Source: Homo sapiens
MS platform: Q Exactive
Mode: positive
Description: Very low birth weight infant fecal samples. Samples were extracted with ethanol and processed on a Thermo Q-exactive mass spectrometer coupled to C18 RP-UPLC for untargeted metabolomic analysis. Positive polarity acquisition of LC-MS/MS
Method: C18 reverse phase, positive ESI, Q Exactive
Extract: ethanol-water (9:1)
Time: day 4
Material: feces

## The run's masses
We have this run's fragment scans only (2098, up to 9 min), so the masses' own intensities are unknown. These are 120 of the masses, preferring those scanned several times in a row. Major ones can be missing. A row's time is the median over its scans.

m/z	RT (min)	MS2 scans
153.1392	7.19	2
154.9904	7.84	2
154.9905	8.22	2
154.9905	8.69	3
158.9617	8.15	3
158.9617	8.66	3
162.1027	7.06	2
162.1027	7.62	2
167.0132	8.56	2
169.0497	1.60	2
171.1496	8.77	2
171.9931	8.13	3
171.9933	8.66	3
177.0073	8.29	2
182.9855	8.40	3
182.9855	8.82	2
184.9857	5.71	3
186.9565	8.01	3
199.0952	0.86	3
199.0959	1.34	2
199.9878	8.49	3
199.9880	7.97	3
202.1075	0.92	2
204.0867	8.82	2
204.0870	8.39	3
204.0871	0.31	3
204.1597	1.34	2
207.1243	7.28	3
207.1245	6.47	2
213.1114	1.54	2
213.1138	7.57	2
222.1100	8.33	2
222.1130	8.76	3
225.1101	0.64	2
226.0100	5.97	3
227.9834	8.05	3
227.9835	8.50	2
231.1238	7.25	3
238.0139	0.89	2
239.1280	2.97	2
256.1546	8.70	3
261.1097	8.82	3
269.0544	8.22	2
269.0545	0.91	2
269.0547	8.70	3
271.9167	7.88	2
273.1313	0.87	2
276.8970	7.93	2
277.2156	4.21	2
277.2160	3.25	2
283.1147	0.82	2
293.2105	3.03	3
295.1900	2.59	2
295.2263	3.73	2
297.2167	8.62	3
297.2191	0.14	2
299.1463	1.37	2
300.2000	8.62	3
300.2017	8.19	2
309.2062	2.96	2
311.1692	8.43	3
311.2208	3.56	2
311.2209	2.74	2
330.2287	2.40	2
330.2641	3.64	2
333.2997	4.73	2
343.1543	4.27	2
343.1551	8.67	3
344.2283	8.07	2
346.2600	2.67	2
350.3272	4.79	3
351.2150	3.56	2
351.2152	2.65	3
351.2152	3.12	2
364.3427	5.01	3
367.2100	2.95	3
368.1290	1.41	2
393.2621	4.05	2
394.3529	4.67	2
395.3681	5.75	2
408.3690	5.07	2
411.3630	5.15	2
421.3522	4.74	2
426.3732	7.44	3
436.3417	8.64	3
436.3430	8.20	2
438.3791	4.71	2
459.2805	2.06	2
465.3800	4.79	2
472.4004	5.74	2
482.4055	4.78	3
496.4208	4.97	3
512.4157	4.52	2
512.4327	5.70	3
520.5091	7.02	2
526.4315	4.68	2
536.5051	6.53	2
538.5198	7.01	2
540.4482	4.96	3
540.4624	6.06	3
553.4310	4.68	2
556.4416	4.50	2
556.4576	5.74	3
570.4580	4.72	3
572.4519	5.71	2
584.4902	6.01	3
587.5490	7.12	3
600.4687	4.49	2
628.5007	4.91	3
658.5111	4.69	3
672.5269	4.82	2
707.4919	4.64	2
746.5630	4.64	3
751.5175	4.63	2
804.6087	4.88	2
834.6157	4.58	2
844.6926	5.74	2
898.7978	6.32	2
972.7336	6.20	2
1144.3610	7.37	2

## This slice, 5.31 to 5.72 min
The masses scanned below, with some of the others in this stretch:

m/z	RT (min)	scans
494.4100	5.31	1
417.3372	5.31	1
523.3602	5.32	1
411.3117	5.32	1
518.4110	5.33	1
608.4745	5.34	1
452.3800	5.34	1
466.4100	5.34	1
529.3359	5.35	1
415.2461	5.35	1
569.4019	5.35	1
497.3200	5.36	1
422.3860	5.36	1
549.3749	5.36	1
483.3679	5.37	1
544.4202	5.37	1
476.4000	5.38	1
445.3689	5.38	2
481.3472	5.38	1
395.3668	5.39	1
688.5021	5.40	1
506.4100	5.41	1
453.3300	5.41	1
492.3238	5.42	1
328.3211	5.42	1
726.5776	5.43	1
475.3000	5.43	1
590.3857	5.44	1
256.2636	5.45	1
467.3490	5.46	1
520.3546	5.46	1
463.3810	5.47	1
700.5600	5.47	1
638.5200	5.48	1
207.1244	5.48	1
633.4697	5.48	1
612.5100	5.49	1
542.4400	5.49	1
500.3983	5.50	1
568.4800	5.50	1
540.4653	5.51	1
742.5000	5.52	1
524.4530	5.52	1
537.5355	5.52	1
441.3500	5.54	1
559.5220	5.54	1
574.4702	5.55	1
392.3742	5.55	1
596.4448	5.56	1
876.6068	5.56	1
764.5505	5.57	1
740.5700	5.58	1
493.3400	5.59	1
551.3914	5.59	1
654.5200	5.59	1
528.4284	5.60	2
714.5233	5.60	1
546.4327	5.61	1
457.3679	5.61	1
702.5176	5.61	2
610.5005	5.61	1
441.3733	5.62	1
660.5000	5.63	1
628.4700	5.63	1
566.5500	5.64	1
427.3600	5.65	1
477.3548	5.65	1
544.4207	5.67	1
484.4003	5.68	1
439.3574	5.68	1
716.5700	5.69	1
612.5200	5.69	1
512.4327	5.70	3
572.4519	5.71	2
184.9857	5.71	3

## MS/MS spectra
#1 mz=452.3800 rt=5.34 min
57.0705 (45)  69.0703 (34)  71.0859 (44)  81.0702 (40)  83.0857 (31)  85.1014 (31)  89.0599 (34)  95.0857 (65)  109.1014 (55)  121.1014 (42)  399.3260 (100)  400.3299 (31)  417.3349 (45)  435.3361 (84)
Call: Low-mass fragments fit 121.1014 C9H13+, 109.1014 C8H13+, 95.0857 C7H11+, 89.0599 C4H9O2+, 85.1014 C6H13+, 83.0857 C6H11+, 81.0702 C6H9+, 71.0859 C5H11+, 69.0703 C5H9+, 57.0705 C4H9+. Commonly read as 89.0599 (polyethylene glycol unit), though other structures fit.

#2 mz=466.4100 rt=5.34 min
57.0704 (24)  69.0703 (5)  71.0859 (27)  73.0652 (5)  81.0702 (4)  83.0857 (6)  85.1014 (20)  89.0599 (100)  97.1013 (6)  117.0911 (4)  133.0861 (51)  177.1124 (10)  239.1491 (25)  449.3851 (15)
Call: [M+NH4]+ of C25H52O6; a weak lead is CCCCCCCCCCCCCCCOCCOCCOCCOCCOCCO or something close to it. Class: Organooxygen compounds.
Assigned peaks: 449.3851: C25H53O6+ loss of NH3; 239.1491: C10H23O6+; 117.0911: C6H13O2+; 97.1013: C7H13+; 85.1014: C6H13+; 83.0857: C6H11+; 81.0702: C6H9+; 73.0652: C4H9O+; 71.0859: C5H11+; 69.0703: C5H9+; 57.0704: C4H9+

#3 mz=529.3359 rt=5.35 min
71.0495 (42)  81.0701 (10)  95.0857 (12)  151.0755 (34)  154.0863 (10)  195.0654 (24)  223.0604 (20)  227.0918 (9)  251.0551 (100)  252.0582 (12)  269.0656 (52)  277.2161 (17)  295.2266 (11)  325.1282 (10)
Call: Low-mass fragments fit 95.0857 C7H11+, 81.0701 C6H9+.

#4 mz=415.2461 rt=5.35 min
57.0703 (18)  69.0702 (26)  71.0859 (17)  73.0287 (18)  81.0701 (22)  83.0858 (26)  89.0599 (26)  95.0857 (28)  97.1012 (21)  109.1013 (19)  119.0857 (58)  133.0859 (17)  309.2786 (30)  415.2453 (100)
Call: Low-mass fragments fit 119.0857 C9H11+, 109.1013 C8H13+, 97.1012 C7H13+, 95.0857 C7H11+, 89.0599 C4H9O2+, 83.0858 C6H11+, 81.0701 C6H9+, 73.0287 C3H5O2+, 71.0859 C5H11+, 69.0702 C5H9+, 57.0703 C4H9+. Commonly read as 89.0599 (polyethylene glycol unit), though other structures fit.

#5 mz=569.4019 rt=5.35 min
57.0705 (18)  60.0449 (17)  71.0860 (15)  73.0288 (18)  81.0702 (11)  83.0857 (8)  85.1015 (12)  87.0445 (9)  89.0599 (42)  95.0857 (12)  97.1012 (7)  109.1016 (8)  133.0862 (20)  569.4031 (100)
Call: Likely formula C30H58O8 ([M+Na]+, ion C30H58NaO8+). This ion alone may not settle the call.
Assigned peaks: 569.4031: precursor; 109.1016: C8H13+; 97.1012: C7H13+; 95.0857: C7H11+; 87.0445: C4H7O2+; 85.1015: C6H13+; 83.0857: C6H11+; 81.0702: C6H9+; 73.0288: C3H5O2+; 71.0860: C5H11+; 57.0705: C4H9+

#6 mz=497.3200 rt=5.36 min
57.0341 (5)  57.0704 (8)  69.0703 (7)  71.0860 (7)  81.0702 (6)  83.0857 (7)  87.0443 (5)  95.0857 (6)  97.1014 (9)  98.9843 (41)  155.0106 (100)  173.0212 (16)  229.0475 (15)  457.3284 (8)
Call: A weak lead: LPG O-18:1, C24H49O8P, [M+H]+. This scan alone may not settle the call.
Assigned peaks: 229.0475: C6H14O7P+; 173.0212: C3H10O6P+; 155.0106: C3H8O5P+; 98.9843: H4O4P+; 97.1014: C7H13+; 95.0857: C7H11+; 87.0443: C4H7O2+; 83.0857: C6H11+; 81.0702: C6H9+; 71.0860: C5H11+; 69.0703: C5H9+; 57.0704: C4H9+; 57.0341: C3H5O+

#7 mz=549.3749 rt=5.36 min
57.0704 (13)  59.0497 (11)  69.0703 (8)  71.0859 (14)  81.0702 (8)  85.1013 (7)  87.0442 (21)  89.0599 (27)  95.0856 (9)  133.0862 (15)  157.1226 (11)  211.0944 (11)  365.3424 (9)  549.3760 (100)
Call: Ion formula probably C30H54NaO7+.
Assigned peaks: 549.3760: precursor; 365.3424: C24H45O2+; 211.0944: C9H16NaO4+; 157.1226: C9H17O2+; 95.0856: C7H11+; 87.0442: C4H7O2+; 85.1013: C6H13+; 81.0702: C6H9+; 71.0859: C5H11+; 69.0703: C5H9+; 59.0497: C3H7O+; 57.0704: C4H9+

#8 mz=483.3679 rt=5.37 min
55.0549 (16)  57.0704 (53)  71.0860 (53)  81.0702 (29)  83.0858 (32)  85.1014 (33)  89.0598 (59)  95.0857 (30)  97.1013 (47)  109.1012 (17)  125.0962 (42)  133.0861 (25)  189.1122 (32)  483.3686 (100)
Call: Ion formula probably C28H51O6+. May be an in-source fragment.
Assigned peaks: 483.3686: precursor; 189.1122: C9H17O4+; 125.0962: C8H13O+; 109.1012: C8H13+; 97.1013: C7H13+; 95.0857: C7H11+; 85.1014: C6H13+; 83.0858: C6H11+; 81.0702: C6H9+; 71.0860: C5H11+; 57.0704: C4H9+; 55.0549: C4H7+

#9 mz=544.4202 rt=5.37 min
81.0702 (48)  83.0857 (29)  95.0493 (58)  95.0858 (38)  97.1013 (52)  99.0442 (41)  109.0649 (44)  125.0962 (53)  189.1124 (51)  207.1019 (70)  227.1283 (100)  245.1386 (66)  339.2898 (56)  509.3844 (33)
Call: Ion formula probably C30H58NO7+.
Assigned peaks: 509.3844: C30H53O6+ loss of H2O + NH3; 339.2898: C21H39O3+; 245.1386: C12H21O5+; 227.1283: C12H19O4+; 207.1019: C12H15O3+; 189.1124: C9H17O4+; 125.0962: C8H13O+; 109.0649: C7H9O+; 99.0442: C5H7O2+; 97.1013: C7H13+; 95.0858: C7H11+; 95.0493: C6H7O+; 83.0857: C6H11+; 81.0702: C6H9+

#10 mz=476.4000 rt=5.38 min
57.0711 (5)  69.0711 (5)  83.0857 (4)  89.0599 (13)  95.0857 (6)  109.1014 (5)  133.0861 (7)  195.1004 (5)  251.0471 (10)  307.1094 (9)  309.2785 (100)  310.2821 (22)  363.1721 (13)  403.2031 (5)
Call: Low-mass fragments fit 95.0857 C7H11+, 89.0599 C4H9O2+, 69.0711 C5H9+.

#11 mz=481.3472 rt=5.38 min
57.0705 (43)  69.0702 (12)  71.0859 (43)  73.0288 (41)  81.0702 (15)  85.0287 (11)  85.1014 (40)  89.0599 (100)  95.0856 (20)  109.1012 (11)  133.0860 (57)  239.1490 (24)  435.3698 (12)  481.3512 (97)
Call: Low-mass fragments fit 109.1012 C8H13+, 95.0856 C7H11+, 89.0599 C4H9O2+, 85.1014 C6H13+, 85.0287 C4H5O2+, 81.0702 C6H9+, 73.0288 C3H5O2+, 71.0859 C5H11+, 69.0702 C5H9+, 57.0705 C4H9+. Commonly read as 89.0599 (polyethylene glycol unit), though other structures fit.

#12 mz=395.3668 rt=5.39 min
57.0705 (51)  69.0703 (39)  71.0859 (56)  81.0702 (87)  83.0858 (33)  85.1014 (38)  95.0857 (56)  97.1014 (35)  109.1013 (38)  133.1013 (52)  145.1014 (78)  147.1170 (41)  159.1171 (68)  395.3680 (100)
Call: Likely formula C29H50O2 ([M+H-2H2O]+, ion C29H47+). Class: Steroids and steroid derivatives.
Assigned peaks: 395.3680: precursor; 159.1171: C12H15+; 147.1170: C11H15+; 145.1014: C11H13+; 133.1013: C10H13+; 109.1013: C8H13+; 97.1014: C7H13+; 95.0857: C7H11+; 85.1014: C6H13+; 83.0858: C6H11+; 81.0702: C6H9+; 71.0859: C5H11+; 69.0703: C5H9+; 57.0705: C4H9+

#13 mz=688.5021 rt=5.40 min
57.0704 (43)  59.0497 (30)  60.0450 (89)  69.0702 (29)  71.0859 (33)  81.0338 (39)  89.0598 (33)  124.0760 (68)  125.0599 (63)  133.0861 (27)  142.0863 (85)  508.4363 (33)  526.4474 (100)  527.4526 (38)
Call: Ion formula C37H70NO10+; adduct and structure open. Class: Glycerolipids. This scan alone may not settle the call.
Assigned peaks: 526.4474: C31H60NO5+; 508.4363: C31H58NO4+; 125.0599: C7H9O2+; 81.0338: C5H5O+; 71.0859: C5H11+; 69.0702: C5H9+; 59.0497: C3H7O+; 57.0704: C4H9+

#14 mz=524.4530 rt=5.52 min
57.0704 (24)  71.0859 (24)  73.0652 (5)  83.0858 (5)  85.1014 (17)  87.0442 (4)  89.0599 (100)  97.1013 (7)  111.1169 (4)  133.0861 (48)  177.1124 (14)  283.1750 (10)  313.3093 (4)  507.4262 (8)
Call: [M+NH4]+ of C28H58O7; a weak lead is CCCCCCCCCCCCCCCCOCCOCCOCCOCCOCCOCCO or something close to it. Class: Organooxygen compounds.
Assigned peaks: 507.4262: C28H59O7+ loss of NH3; 283.1750: C12H27O7+; 97.1013: C7H13+; 87.0442: C4H7O2+; 85.1014: C6H13+; 83.0858: C6H11+; 73.0652: C4H9O+; 71.0859: C5H11+; 57.0704: C4H9+

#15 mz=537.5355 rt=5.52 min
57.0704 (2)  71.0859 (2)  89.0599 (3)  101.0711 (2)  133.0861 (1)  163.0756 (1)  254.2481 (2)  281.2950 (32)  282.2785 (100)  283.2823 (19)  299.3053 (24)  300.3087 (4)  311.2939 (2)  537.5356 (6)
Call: [M+H]+ of C34H68N2O2; a weak lead is N-[2-(hexadecanoylamino)ethyl]hexadecanamide, CCCCCCCCCCCCCCCC(=O)NCCNC(=O)CCCCCCCCCCCCCCC or something close to it. Class: Fatty Acyls.
Assigned peaks: 537.5356: precursor; 299.3053: C18H39N2O+; 282.2785: C18H36NO+; 281.2950: C18H37N2+

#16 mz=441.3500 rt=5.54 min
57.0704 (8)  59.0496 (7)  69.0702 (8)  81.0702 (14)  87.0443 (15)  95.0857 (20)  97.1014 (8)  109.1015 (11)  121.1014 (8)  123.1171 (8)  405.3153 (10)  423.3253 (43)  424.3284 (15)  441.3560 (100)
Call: Low-mass fragments fit 123.1171 C9H15+, 121.1014 C9H13+, 109.1015 C8H13+, 97.1014 C7H13+, 95.0857 C7H11+, 87.0443 C4H7O2+, 81.0702 C6H9+, 69.0702 C5H9+, 59.0496 C3H7O+, 57.0704 C4H9+.

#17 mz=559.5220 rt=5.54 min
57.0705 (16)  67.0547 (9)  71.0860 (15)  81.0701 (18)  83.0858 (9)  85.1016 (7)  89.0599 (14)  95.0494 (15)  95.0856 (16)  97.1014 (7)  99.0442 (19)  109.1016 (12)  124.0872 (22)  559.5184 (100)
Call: Ion formula probably C34H68N2NaO2+. This ion alone may not settle the call.
Assigned peaks: 559.5184: precursor; 109.1016: C8H13+; 99.0442: C5H7O2+; 97.1014: C7H13+; 95.0856: C7H11+; 95.0494: C6H7O+; 85.1016: C6H13+; 83.0858: C6H11+; 81.0701: C6H9+; 71.0860: C5H11+; 67.0547: C5H7+; 57.0705: C4H9+

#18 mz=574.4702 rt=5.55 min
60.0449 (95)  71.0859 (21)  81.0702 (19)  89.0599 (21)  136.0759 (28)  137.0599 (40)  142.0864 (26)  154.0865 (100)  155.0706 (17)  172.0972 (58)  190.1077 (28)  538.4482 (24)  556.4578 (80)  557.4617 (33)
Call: Ranked ion formulas (unconfirmed): C32H64NO7+, score 0.88. The first would be C32H63NO7 as [M+H]+. If C32H64NO7+: fragment formulas: 556.4578 C32H62NO6+, 538.4482 C32H60NO5+, 190.1077 C8H16NO4+, 172.0972 C8H14NO3+, 155.0706 C8H11O3+, 154.0865 C8H12NO2+, 142.0864 C7H12NO2+, 137.0599 C8H9O2+, 136.0759 C8H10NO+, 81.0702 C6H9+, 71.0859 C5H11+, 60.0449 C2H6NO+. Mass differences fit H2O to 556.4578, 2 H2O to 538.4482.

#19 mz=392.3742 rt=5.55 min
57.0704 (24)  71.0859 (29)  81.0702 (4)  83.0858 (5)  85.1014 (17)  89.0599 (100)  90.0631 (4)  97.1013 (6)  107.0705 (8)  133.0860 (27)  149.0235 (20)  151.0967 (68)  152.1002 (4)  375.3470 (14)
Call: [M+NH4]+ of C22H46O4; a weak lead is 2-[2-(2-hexadecoxyethoxy)ethoxy]ethanol, CCCCCCCCCCCCCCCCOCCOCCOCCO or something close to it. Class: Organooxygen compounds.
Assigned peaks: 375.3470: C22H47O4+ loss of NH3; 151.0967: C6H15O4+; 107.0705: C4H11O3+; 97.1013: C7H13+; 85.1014: C6H13+; 83.0858: C6H11+; 81.0702: C6H9+; 71.0859: C5H11+; 57.0704: C4H9+

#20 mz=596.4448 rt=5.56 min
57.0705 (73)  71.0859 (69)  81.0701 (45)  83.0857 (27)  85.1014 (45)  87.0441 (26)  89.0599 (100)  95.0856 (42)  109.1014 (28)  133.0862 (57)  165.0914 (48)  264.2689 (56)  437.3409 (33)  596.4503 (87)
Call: Low-mass fragments fit 109.1014 C8H13+, 95.0856 C7H11+, 89.0599 C4H9O2+, 87.0441 C4H7O2+, 85.1014 C6H13+, 83.0857 C6H11+, 81.0701 C6H9+, 71.0859 C5H11+, 57.0705 C4H9+. Commonly read as 89.0599 (polyethylene glycol unit), though other structures fit.

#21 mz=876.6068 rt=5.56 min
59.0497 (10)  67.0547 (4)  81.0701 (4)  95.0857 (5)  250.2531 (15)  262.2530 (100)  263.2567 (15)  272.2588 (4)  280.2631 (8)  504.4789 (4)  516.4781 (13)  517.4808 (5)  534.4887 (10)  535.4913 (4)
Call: A weak lead: Hex2Cer 34:2;O3, C46H85NO14, [M+H]+.
Assigned peaks: 534.4887: C34H64NO3+; 516.4781: C34H62NO2+; 280.2631: C18H34NO+; 272.2588: C16H34NO2+; 262.2530: C18H32N+; 250.2531: C17H32N+; 95.0857: C7H11+; 81.0701: C6H9+; 59.0497: C3H7O+

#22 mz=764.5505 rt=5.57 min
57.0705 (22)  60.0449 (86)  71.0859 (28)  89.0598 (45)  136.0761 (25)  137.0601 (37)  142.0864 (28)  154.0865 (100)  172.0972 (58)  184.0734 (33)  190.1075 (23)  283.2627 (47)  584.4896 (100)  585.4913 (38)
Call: Mass differences fit C6H12O6 to 584.4896. Low-mass fragments fit 89.0598 C4H9O2+, 71.0859 C5H11+, 60.0449 C2H6NO+, 57.0705 C4H9+. Commonly read as 89.0598 (polyethylene glycol unit), though other structures fit.

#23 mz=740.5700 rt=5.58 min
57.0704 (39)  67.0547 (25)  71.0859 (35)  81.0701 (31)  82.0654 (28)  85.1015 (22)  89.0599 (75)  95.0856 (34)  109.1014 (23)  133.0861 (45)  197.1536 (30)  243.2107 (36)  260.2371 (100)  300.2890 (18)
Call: Ranked ion formulas (unconfirmed): C42H78NO9+, score 0.33. Low-mass fragments fit 109.1014 C8H13+, 95.0856 C7H11+, 89.0599 C4H9O2+, 85.1015 C6H13+, 82.0654 C5H8N+, 81.0701 C6H9+, 71.0859 C5H11+, 67.0547 C5H7+, 57.0704 C4H9+. Commonly read as 89.0599 (polyethylene glycol unit), though other structures fit.

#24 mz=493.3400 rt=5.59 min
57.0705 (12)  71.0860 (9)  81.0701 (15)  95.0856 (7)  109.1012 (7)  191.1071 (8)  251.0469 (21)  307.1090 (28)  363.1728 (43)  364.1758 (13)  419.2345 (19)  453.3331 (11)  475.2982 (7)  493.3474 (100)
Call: Low-mass fragments fit 109.1012 C8H13+, 95.0856 C7H11+, 81.0701 C6H9+, 71.0860 C5H11+, 57.0705 C4H9+.

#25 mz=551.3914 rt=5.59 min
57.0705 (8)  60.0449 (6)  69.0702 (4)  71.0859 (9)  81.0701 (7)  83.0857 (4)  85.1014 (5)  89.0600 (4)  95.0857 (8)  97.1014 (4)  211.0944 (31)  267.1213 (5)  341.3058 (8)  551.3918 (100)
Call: Comes out with scan 14, and together they fit one molecule, C28H58O7, as [M+NH4]+ there and [M+2Na-H]+ here. From this scan alone: Ion formula probably C30H56NaO7+.
Assigned peaks: 551.3918: precursor; 341.3058: C21H41O3+; 211.0944: C9H16NaO4+; 97.1014: C7H13+; 95.0857: C7H11+; 85.1014: C6H13+; 83.0857: C6H11+; 81.0701: C6H9+; 71.0859: C5H11+; 69.0702: C5H9+; 57.0705: C4H9+

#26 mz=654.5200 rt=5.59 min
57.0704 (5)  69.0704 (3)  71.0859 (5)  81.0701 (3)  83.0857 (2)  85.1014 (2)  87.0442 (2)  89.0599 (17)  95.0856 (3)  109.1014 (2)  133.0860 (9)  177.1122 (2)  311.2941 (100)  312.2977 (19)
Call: Likely CCCCCCCCCCCCCCCCCC(=O)OCCOCCOCCOCCOCCOCCOCCOCCO or a close isomer (C34H68O10, [M+NH4]+). Class: Fatty Acyls.
Assigned peaks: 311.2941: C20H39O2+; 71.0859: C5H11+; 57.0704: C4H9+

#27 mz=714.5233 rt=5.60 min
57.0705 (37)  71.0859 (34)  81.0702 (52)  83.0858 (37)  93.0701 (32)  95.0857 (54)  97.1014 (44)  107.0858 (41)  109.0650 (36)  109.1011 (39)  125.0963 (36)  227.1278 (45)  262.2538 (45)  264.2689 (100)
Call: Low-mass fragments fit 109.1011 C8H13+, 107.0858 C8H11+, 97.1014 C7H13+, 95.0857 C7H11+, 93.0701 C7H9+, 83.0858 C6H11+, 81.0702 C6H9+, 71.0859 C5H11+, 57.0705 C4H9+.

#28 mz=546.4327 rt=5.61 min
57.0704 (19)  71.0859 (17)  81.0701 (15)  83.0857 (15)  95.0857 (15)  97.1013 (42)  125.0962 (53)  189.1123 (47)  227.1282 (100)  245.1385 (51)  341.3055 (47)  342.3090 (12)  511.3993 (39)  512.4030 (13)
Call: Ion formula probably C30H60NO7+. This scan alone may not settle the call.
Assigned peaks: 511.3993: C30H55O6+ loss of H2O + NH3; 341.3055: C21H41O3+; 245.1385: C12H21O5+; 227.1282: C12H19O4+; 189.1123: C9H17O4+; 125.0962: C8H13O+; 97.1013: C7H13+; 95.0857: C7H11+; 83.0857: C6H11+; 81.0701: C6H9+; 71.0859: C5H11+; 57.0704: C4H9+

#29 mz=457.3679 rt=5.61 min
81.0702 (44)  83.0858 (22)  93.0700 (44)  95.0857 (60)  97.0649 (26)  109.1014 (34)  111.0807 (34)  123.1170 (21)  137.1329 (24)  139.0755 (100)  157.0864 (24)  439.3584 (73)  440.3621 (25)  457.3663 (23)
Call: Ion formula C30H49O3+; adduct and structure open. This scan alone may not settle the call.
Assigned peaks: 457.3663: precursor; 439.3584: C30H47O2+ loss of H2O; 157.0864: C8H13O3+; 139.0755: C8H11O2+; 137.1329: C10H17+; 123.1170: C9H15+; 111.0807: C7H11O+; 109.1014: C8H13+; 97.0649: C6H9O+; 95.0857: C7H11+; 93.0700: C7H9+; 83.0858: C6H11+; 81.0702: C6H9+

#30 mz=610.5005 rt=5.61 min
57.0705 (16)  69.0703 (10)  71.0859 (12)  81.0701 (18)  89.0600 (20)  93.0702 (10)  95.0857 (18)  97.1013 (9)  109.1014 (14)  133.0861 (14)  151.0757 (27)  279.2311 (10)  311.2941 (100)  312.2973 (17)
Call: Likely formula C36H64O6 ([M+NH4]+, ion C36H68NO6+). This scan alone may not settle the call.
Assigned peaks: 311.2941: C20H39O2+; 279.2311: C18H31O2+; 151.0757: C9H11O2+; 109.1014: C8H13+; 97.1013: C7H13+; 95.0857: C7H11+; 93.0702: C7H9+; 81.0701: C6H9+; 71.0859: C5H11+; 69.0703: C5H9+; 57.0705: C4H9+

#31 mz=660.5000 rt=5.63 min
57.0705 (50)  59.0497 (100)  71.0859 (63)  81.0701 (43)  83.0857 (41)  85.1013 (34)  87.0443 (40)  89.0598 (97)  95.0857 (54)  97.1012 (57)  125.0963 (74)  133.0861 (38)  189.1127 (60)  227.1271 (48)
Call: Ranked ion formulas (unconfirmed): C36H70NO9+, score 0.10. Low-mass fragments fit 97.1012 C7H13+, 95.0857 C7H11+, 89.0598 C4H9O2+, 87.0443 C4H7O2+, 85.1013 C6H13+, 83.0857 C6H11+, 81.0701 C6H9+, 71.0859 C5H11+, 59.0497 C3H7O+, 57.0705 C4H9+. Commonly read as 89.0598 (polyethylene glycol unit), though other structures fit.

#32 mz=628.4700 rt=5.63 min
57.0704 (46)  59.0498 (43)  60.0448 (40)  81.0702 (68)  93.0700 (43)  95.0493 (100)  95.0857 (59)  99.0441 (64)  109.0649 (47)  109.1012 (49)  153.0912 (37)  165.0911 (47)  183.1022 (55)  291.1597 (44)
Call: Ranked ion formulas (unconfirmed): C35H67NO6P+, score 0.44. Low-mass fragments fit 109.1012 C8H13+, 95.0857 C7H11+, 93.0700 C7H9+, 81.0702 C6H9+, 60.0448 C2H6NO+, 59.0498 C3H7O+, 57.0704 C4H9+.

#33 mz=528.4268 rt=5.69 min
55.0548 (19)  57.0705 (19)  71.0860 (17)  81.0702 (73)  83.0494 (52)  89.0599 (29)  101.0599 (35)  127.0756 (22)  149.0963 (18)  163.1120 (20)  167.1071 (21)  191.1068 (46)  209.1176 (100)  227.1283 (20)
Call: Likely formula C30H54O6 ([M+NH4]+, ion C30H58NO6+).
Assigned peaks: 227.1283: C12H19O4+; 209.1176: C12H17O3+; 191.1068: C12H15O2+; 167.1071: C10H15O2+; 163.1120: C11H15O+; 149.0963: C10H13O+; 127.0756: C7H11O2+; 101.0599: C5H9O2+; 83.0494: C5H7O+; 81.0702: C6H9+; 71.0860: C5H11+; 57.0705: C4H9+; 55.0548: C4H7+

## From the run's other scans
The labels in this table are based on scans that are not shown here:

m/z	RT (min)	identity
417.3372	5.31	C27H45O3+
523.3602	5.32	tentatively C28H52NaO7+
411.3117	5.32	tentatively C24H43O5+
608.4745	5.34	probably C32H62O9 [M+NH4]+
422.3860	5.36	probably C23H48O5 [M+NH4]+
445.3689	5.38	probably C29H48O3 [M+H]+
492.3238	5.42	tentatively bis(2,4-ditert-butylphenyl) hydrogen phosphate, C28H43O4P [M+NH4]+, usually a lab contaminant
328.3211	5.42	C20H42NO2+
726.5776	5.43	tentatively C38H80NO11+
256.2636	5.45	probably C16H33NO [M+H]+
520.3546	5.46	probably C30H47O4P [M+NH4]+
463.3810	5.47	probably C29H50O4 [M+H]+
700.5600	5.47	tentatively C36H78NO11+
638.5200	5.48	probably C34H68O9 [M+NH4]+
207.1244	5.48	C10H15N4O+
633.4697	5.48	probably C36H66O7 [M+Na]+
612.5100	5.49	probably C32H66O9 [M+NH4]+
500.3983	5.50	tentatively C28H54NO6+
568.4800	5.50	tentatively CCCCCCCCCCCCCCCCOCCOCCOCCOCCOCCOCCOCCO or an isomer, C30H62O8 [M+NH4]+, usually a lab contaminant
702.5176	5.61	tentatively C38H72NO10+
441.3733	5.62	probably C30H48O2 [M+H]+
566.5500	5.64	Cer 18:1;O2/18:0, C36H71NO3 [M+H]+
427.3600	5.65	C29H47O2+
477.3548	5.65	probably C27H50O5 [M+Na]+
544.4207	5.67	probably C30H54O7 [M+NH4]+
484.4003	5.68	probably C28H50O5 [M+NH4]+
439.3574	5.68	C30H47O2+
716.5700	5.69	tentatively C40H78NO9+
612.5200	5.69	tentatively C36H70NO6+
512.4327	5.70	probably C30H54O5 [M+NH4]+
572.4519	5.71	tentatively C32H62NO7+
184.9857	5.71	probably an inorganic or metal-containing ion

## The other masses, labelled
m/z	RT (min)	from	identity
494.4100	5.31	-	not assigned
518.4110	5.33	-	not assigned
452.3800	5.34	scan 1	not assigned
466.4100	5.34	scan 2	tentatively CCCCCCCCCCCCCCCOCCOCCOCCOCCOCCO or an isomer, C25H52O6 [M+NH4]+, usually a lab contaminant
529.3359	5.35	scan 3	not assigned
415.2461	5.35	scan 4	not assigned
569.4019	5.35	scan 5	probably C30H58O8 [M+Na]+
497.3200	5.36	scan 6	tentatively LPG O-18:1, C24H49O8P [M+H]+
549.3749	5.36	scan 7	tentatively C30H54NaO7+
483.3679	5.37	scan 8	tentatively C28H51O6+
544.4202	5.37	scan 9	tentatively C30H58NO7+
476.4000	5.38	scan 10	not assigned
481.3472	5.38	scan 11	not assigned
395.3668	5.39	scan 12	probably C29H50O2 [M+H-2H2O]+
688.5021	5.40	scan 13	probably C37H70NO10+
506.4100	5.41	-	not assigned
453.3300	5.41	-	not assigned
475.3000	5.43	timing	probably [M+H]+ of the molecule that gives 492.3238 (C28H43O4P), usually a lab contaminant
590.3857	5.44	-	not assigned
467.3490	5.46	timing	probably [M+Na]+ of the molecule that gives 445.3689 (C29H48O3)
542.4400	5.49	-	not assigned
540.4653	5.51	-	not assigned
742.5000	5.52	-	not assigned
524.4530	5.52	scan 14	tentatively CCCCCCCCCCCCCCCCOCCOCCOCCOCCOCCOCCO or an isomer, C28H58O7 [M+NH4]+, usually a lab contaminant
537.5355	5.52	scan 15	tentatively N-[2-(hexadecanoylamino)ethyl]hexadecanamide or an isomer, C34H68N2O2 [M+H]+, usually a lab contaminant
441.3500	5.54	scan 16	not assigned
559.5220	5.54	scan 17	tentatively C34H68N2NaO2+
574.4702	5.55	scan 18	not assigned
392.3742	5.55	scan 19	tentatively 2-[2-(2-hexadecoxyethoxy)ethoxy]ethanol or an isomer, C22H46O4 [M+NH4]+, usually a lab contaminant
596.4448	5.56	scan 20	not assigned
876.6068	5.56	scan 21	tentatively Hex2Cer 34:2;O3, C46H85NO14 [M+H]+
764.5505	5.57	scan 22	not assigned
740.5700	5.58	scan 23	not assigned
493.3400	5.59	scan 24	not assigned
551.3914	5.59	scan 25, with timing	tentatively C30H56NaO7+, though it may just be [M+2Na-H]+ of the molecule that gives 524.4530 (tentatively CCCCCCCCCCCCCCCCOCCOCCOCCOCCOCCOCCO or an isomer), usually a lab contaminant
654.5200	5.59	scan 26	likely CCCCCCCCCCCCCCCCCC(=O)OCCOCCOCCOCCOCCOCCOCCOCCO or an isomer, C34H68O10 [M+NH4]+, usually a lab contaminant
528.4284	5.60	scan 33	probably C30H54O6 [M+NH4]+
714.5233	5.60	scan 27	not assigned
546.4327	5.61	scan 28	tentatively C30H60NO7+
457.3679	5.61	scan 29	probably C30H49O3+
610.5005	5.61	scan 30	probably C36H64O6 [M+NH4]+
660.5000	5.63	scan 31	not assigned
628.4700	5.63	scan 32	not assigned

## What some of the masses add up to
- At 5.38 min, 2 masses probably come from one molecule, C29H48O3: 445.3689 [M+H]+ and 467.3490 [M+Na]+.
- At 5.42 min, 2 masses probably come from one molecule, tentatively bis(2,4-ditert-butylphenyl) hydrogen phosphate (C28H43O4P), usually a lab contaminant: 492.3238 [M+NH4]+ and 475.3000 [M+H]+.